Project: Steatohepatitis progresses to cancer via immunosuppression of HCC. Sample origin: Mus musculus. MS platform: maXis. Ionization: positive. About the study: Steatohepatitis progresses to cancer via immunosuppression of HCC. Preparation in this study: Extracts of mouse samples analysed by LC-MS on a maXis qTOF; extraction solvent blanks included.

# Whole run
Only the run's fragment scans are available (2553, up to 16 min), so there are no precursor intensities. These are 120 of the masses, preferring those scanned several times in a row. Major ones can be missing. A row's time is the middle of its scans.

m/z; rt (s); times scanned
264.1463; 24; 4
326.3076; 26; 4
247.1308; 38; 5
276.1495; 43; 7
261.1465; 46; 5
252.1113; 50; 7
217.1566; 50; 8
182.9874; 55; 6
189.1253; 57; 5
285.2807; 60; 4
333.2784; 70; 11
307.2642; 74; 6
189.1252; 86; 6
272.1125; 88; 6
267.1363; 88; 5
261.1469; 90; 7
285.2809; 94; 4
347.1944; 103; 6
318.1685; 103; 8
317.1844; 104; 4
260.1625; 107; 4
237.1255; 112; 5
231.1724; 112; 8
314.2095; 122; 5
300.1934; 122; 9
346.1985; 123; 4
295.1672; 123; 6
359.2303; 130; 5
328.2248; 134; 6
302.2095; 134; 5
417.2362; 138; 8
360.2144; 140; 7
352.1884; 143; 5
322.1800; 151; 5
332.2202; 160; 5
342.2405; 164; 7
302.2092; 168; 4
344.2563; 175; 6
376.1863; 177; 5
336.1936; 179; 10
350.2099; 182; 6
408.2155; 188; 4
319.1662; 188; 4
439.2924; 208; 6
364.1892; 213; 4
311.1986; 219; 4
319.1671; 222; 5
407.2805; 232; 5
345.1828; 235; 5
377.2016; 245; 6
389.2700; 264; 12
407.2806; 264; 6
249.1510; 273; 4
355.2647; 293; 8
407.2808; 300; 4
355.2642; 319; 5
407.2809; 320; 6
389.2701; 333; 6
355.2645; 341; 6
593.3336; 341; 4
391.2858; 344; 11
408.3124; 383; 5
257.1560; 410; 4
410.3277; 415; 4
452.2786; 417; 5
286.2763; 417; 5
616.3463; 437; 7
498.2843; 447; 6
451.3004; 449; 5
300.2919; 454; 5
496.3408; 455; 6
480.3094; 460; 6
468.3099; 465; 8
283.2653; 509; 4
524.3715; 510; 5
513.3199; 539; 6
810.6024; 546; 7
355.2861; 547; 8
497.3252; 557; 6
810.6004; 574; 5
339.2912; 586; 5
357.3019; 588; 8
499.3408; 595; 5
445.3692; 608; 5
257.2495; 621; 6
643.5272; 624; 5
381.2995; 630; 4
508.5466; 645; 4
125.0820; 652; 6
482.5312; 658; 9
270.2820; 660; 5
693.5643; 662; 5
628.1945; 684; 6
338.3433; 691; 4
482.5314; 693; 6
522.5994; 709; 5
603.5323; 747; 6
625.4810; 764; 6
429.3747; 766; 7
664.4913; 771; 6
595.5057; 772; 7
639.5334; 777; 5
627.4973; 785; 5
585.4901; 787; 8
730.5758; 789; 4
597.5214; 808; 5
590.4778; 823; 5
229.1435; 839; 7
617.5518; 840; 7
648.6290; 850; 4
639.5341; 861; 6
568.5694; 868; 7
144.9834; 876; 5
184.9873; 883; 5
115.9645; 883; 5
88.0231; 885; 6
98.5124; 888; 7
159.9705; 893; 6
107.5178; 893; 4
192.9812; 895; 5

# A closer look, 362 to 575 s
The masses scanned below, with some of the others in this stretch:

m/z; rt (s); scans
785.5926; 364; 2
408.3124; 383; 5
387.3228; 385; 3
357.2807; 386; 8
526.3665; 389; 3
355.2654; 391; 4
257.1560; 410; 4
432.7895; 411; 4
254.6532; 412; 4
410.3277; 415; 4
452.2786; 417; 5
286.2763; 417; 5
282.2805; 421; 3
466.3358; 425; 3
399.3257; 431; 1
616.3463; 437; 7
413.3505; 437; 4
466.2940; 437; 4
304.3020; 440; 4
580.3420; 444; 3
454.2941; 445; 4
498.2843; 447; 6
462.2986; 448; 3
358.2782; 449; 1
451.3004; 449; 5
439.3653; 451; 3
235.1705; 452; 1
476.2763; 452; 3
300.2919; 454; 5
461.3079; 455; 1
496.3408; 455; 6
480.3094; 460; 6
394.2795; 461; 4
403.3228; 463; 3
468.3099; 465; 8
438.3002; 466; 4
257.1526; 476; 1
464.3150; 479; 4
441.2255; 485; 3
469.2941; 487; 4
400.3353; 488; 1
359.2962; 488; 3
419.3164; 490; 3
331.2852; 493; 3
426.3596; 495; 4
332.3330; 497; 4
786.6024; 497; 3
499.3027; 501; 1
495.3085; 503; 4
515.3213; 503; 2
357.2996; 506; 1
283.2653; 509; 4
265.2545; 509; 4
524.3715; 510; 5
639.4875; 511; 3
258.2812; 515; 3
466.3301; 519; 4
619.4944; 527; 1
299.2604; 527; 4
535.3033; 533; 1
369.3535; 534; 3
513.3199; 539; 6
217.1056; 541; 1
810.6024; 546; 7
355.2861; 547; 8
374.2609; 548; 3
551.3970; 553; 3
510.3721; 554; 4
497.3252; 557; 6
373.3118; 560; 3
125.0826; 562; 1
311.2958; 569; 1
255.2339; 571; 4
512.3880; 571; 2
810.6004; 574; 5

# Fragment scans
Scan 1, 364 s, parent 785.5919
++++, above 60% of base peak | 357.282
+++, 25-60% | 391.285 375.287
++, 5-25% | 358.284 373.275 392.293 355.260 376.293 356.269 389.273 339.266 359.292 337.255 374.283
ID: Composition C48H81O8+; not identified further. (p = 1.00). Likely class: Steroids and steroid derivatives.
Fragment ions: m/z 337.255 C24H33O+; m/z 339.266 C24H35O+; m/z 355.260 C24H35O2+; m/z 357.282 C24H37O2+; m/z 359.292 C24H39O2+; m/z 373.275 C24H37O3+; m/z 375.287 C24H39O3+; m/z 389.273 C24H37O4+; m/z 391.285 C24H39O4+

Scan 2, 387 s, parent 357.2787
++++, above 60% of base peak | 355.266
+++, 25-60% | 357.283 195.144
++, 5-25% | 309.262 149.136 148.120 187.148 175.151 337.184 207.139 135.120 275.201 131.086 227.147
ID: Tentative composition C24H37O2+. A better scan would help confirm this.

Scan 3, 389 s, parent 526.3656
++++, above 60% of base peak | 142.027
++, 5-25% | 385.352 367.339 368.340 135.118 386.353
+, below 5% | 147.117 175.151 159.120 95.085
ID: Tentative composition C29H53NO5P+. A better scan would help confirm this. (p = 0.67).
Fragment ions: m/z 95.085 C7H11+; m/z 135.118 C10H15+; m/z 147.117 C11H15+; m/z 175.151 C13H19+; m/z 367.339 C27H43+; m/z 385.352 C27H45O+
Candidates for C29H49O5P [M+NH4]+, with the chance of each: COP(=O)(O)C(=O)OC1CCC2(C)C(=CCC3C2CCC2(C)C(C(C)CCCC(C)C)CCC32)C1, p=13%; something else, p=87%

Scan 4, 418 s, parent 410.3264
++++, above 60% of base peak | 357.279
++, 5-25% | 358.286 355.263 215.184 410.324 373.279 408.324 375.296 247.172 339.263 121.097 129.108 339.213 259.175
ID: Composition C24H44NO4+; not identified further. (p = 0.95). Likely class: Steroids and steroid derivatives. A better scan would help confirm this.
Fragment ions: m/z 357.279 C24H37O2+; m/z 410.324 precursor

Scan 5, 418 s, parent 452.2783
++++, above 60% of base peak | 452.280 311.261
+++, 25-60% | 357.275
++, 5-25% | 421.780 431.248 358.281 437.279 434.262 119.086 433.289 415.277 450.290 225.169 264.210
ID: Lipid: LPE 16:1 (C21H42NO7P, [M+H]+).
Fragment ions: m/z 119.086 C9H11+; m/z 311.261 C19H35O3+; m/z 452.280 precursor

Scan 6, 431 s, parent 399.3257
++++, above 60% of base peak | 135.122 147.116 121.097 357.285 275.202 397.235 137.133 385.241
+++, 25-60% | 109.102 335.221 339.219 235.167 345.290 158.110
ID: Tentative composition C27H43O2+. A better scan would help confirm this. Much of the strong signal is not assigned to this ion.

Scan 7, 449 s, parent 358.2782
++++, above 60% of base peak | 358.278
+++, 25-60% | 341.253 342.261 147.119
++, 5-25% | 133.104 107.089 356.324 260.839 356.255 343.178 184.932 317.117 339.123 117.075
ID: Tentative composition C20H40NO2S+. A better scan would help confirm this.

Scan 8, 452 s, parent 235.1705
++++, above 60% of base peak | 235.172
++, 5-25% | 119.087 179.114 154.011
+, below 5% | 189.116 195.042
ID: Tentative composition C15H23O2+. A better scan would help confirm this.

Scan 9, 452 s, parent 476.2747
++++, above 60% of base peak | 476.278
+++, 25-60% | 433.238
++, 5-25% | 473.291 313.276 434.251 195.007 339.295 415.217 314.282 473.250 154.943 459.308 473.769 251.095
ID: Likely the lipid LPE 16:0 (C21H44NO7P, [M+Na]+).

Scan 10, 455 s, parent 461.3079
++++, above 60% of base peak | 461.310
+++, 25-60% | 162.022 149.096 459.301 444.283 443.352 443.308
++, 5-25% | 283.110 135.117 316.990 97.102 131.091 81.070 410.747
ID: Losses from the precursor: NH3 to 444.283. Small ions: 97.102 C7H13+. Formula: undetermined. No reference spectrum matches.

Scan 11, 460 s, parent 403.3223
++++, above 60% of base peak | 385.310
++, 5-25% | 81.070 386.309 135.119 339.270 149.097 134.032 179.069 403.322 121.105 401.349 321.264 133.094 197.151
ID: Composition C26H43O3+; not identified further. (p = 0.93).
Fragment ions: m/z 81.070 C6H9+; m/z 135.119 C10H15+; m/z 149.097 C10H13O+; m/z 179.069 C10H11O3+; m/z 339.270 C24H35O+; m/z 385.310 C26H41O2+; m/z 403.322 precursor

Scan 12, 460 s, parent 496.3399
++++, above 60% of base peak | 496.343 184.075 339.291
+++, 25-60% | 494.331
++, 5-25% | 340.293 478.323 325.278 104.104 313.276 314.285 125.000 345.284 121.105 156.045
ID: Composition C24H51NO7P+; not identified further. (p = 1.00). Likely class: Glycerophospholipids.
Fragment ions: m/z 125.000 C2H6O4P+; m/z 156.045 C10H6NO+; m/z 313.276 C19H37O3+; m/z 314.285 C22H36N+; m/z 339.291 C21H39O3+; m/z 345.284 C23H37O2+; m/z 496.343 precursor

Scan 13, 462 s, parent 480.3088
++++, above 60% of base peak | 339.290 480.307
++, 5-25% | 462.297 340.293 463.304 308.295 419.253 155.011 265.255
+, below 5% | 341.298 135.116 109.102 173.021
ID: Level 3: LPE 18:1 | C23H46NO7P | [M+H]+.
Fragment ions: m/z 265.255 C18H33O+; m/z 308.295 C20H38NO+; m/z 339.290 C21H39O3+; m/z 419.253 C21H40O6P+; m/z 462.297 C23H45NO6P+; m/z 480.307 precursor

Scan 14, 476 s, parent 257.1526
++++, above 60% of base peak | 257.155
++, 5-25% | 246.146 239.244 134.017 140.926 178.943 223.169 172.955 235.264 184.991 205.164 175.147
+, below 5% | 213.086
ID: Tentative composition C17H21O2+. May be an in-source fragment.

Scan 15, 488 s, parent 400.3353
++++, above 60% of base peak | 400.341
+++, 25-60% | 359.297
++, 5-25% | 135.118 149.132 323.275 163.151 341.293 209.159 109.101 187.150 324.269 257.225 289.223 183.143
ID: Tentative formulas, best first: C25H42N3O+, score 0.18. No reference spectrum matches.

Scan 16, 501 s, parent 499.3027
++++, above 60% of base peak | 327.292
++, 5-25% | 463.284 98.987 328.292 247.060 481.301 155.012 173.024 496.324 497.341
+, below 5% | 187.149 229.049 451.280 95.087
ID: A weak lead: LPG 17:0, C23H47O9P, [M+H]+. (p = 0.88).
Fragment ions: m/z 95.087 C7H11+; m/z 187.149 C14H19+; m/z 327.292 C20H39O3+; m/z 451.280 C22H44O7P+; m/z 463.284 C23H44O7P+

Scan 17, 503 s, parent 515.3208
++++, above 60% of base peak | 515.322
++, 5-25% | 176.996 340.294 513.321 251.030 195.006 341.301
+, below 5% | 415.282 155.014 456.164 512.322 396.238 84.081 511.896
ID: Small ions: 84.081 C5H10N+. Commonly read as 84.081 (lysine or pipecolate immonium), though other structures fit. Formula: undetermined. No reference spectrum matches.

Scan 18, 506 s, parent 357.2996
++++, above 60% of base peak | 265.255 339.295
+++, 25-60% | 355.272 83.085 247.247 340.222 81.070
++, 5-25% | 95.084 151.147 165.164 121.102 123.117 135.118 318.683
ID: C21H41O4+; most likely C21H40O4 as [M+H]+. No structure assigned. Much of the strong signal is not assigned to this ion.

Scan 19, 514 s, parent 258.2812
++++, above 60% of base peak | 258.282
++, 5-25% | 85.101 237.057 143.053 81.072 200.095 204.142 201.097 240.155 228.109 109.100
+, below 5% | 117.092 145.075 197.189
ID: Small ions: 85.101 C6H13+. Formula: undetermined. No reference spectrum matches.

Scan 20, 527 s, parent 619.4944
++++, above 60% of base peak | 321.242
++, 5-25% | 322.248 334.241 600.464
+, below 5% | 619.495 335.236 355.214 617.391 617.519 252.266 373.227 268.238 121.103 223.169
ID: Tentative composition C36H68NaO6+. A better scan would help confirm this. (p = 0.80)

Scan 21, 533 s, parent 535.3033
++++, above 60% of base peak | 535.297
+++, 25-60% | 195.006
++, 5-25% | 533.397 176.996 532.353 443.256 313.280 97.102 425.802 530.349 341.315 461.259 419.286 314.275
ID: Tentative composition C24H49NaO9P+. A better scan would help confirm this.

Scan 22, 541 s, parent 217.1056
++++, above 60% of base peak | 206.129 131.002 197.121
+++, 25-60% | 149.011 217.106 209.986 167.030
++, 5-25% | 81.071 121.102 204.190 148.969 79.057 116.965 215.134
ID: Small ions: 81.071 C6H9+. Formula: undetermined. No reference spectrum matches.

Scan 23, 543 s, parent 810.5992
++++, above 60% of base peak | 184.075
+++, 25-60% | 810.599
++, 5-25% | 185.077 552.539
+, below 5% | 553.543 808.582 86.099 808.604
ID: C46H85NO8P+; most likely C46H84NO8P as [M+H]+. No structure assigned. (p = 0.97). Likely class: Glycerophospholipids.
Fragment ions: m/z 552.539 C35H70NO3+; m/z 810.599 precursor

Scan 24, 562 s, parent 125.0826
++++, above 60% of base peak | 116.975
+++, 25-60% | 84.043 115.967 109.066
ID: Tentative composition C5H9N4+. A better scan would help confirm this.

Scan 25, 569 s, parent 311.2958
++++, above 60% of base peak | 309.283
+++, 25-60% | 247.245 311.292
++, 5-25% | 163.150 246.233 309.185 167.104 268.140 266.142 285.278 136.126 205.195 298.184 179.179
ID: Tentative composition C20H39O2+.

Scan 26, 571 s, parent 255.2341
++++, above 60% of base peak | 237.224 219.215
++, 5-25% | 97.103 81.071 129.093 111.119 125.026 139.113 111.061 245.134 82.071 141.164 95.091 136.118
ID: Composition C16H31O2+; not identified further.

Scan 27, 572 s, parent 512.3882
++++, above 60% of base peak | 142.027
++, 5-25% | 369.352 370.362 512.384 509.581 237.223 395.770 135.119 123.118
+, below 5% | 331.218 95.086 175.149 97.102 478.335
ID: Tentative composition C29H55NO4P+. A better scan would help confirm this. (p = 0.74).
Fragment ions: m/z 123.118 C9H15+; m/z 135.119 C10H15+; m/z 237.223 C16H29O+; m/z 369.352 C27H45+; m/z 512.384 precursor

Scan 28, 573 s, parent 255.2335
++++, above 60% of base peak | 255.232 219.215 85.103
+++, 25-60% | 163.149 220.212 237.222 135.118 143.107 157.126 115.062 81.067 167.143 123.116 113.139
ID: Composition C16H31O2+; not identified further. Much of the strong signal is not assigned to this ion.

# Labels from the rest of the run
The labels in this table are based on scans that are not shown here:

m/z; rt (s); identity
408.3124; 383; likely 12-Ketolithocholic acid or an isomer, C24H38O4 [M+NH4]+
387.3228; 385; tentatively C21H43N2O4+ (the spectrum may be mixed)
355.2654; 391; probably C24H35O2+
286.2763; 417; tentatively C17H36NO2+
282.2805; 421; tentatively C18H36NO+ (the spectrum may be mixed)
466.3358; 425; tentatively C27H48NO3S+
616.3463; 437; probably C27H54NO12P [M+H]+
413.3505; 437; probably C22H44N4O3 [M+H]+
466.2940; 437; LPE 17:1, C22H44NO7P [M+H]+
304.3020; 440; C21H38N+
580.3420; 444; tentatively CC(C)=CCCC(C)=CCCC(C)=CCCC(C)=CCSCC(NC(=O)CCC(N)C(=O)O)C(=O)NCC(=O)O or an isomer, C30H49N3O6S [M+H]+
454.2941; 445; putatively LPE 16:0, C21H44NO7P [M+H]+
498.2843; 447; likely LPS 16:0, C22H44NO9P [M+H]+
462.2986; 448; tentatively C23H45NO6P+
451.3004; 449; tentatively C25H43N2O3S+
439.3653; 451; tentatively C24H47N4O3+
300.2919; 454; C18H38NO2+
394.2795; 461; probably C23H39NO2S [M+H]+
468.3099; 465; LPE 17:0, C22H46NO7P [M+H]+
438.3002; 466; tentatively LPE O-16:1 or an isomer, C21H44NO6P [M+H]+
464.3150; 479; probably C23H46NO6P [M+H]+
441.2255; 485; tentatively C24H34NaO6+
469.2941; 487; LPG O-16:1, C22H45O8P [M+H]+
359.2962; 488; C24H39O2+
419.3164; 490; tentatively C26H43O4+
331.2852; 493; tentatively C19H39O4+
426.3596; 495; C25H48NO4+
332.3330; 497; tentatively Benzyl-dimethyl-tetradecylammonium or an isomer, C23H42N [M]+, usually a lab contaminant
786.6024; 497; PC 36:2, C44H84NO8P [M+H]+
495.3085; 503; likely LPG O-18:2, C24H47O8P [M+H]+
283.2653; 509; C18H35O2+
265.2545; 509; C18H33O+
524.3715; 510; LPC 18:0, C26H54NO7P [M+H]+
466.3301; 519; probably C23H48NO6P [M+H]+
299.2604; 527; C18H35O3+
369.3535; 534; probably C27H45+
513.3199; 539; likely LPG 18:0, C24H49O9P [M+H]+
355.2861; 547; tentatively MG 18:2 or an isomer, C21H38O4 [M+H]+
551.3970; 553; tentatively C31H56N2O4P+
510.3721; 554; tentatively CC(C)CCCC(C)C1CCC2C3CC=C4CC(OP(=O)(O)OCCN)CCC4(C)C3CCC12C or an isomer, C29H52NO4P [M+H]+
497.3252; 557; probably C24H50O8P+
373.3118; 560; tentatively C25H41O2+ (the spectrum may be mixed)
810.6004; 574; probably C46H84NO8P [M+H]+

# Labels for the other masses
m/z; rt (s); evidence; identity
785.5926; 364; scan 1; C48H81O8+
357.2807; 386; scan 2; tentatively C24H37O2+
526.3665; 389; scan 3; tentatively C29H53NO5P+
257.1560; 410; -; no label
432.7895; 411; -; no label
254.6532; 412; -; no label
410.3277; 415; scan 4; probably C24H44NO4+
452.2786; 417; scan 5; LPE 16:1, C21H42NO7P [M+H]+
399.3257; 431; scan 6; tentatively C27H43O2+ (the spectrum may be mixed)
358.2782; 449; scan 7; tentatively C20H40NO2S+
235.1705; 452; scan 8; tentatively C15H23O2+
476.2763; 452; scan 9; likely LPE 16:0, C21H44NO7P [M+Na]+
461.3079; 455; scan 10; no label
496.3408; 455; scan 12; C24H51NO7P+
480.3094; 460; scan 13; LPE 18:1, C23H46NO7P [M+H]+
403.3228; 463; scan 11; C26H43O3+
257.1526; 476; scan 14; tentatively C17H21O2+
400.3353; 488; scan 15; no label
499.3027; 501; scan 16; tentatively LPG 17:0, C23H47O9P [M+H]+
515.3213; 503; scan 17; no label
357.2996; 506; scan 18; probably C21H40O4 [M+H]+ (the spectrum may be mixed)
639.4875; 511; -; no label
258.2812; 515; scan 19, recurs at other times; no label (perhaps background, or a peak's tail)
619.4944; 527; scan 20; tentatively C36H68NaO6+
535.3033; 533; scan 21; tentatively C24H49NaO9P+
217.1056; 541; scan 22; no label
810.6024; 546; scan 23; probably C46H84NO8P [M+H]+
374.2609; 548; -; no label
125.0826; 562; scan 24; tentatively C5H9N4+
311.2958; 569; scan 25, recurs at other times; tentatively C20H39O2+ (perhaps background, or a peak's tail)
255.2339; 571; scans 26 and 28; probably C16H31O2+
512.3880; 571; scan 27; tentatively C29H55NO4P+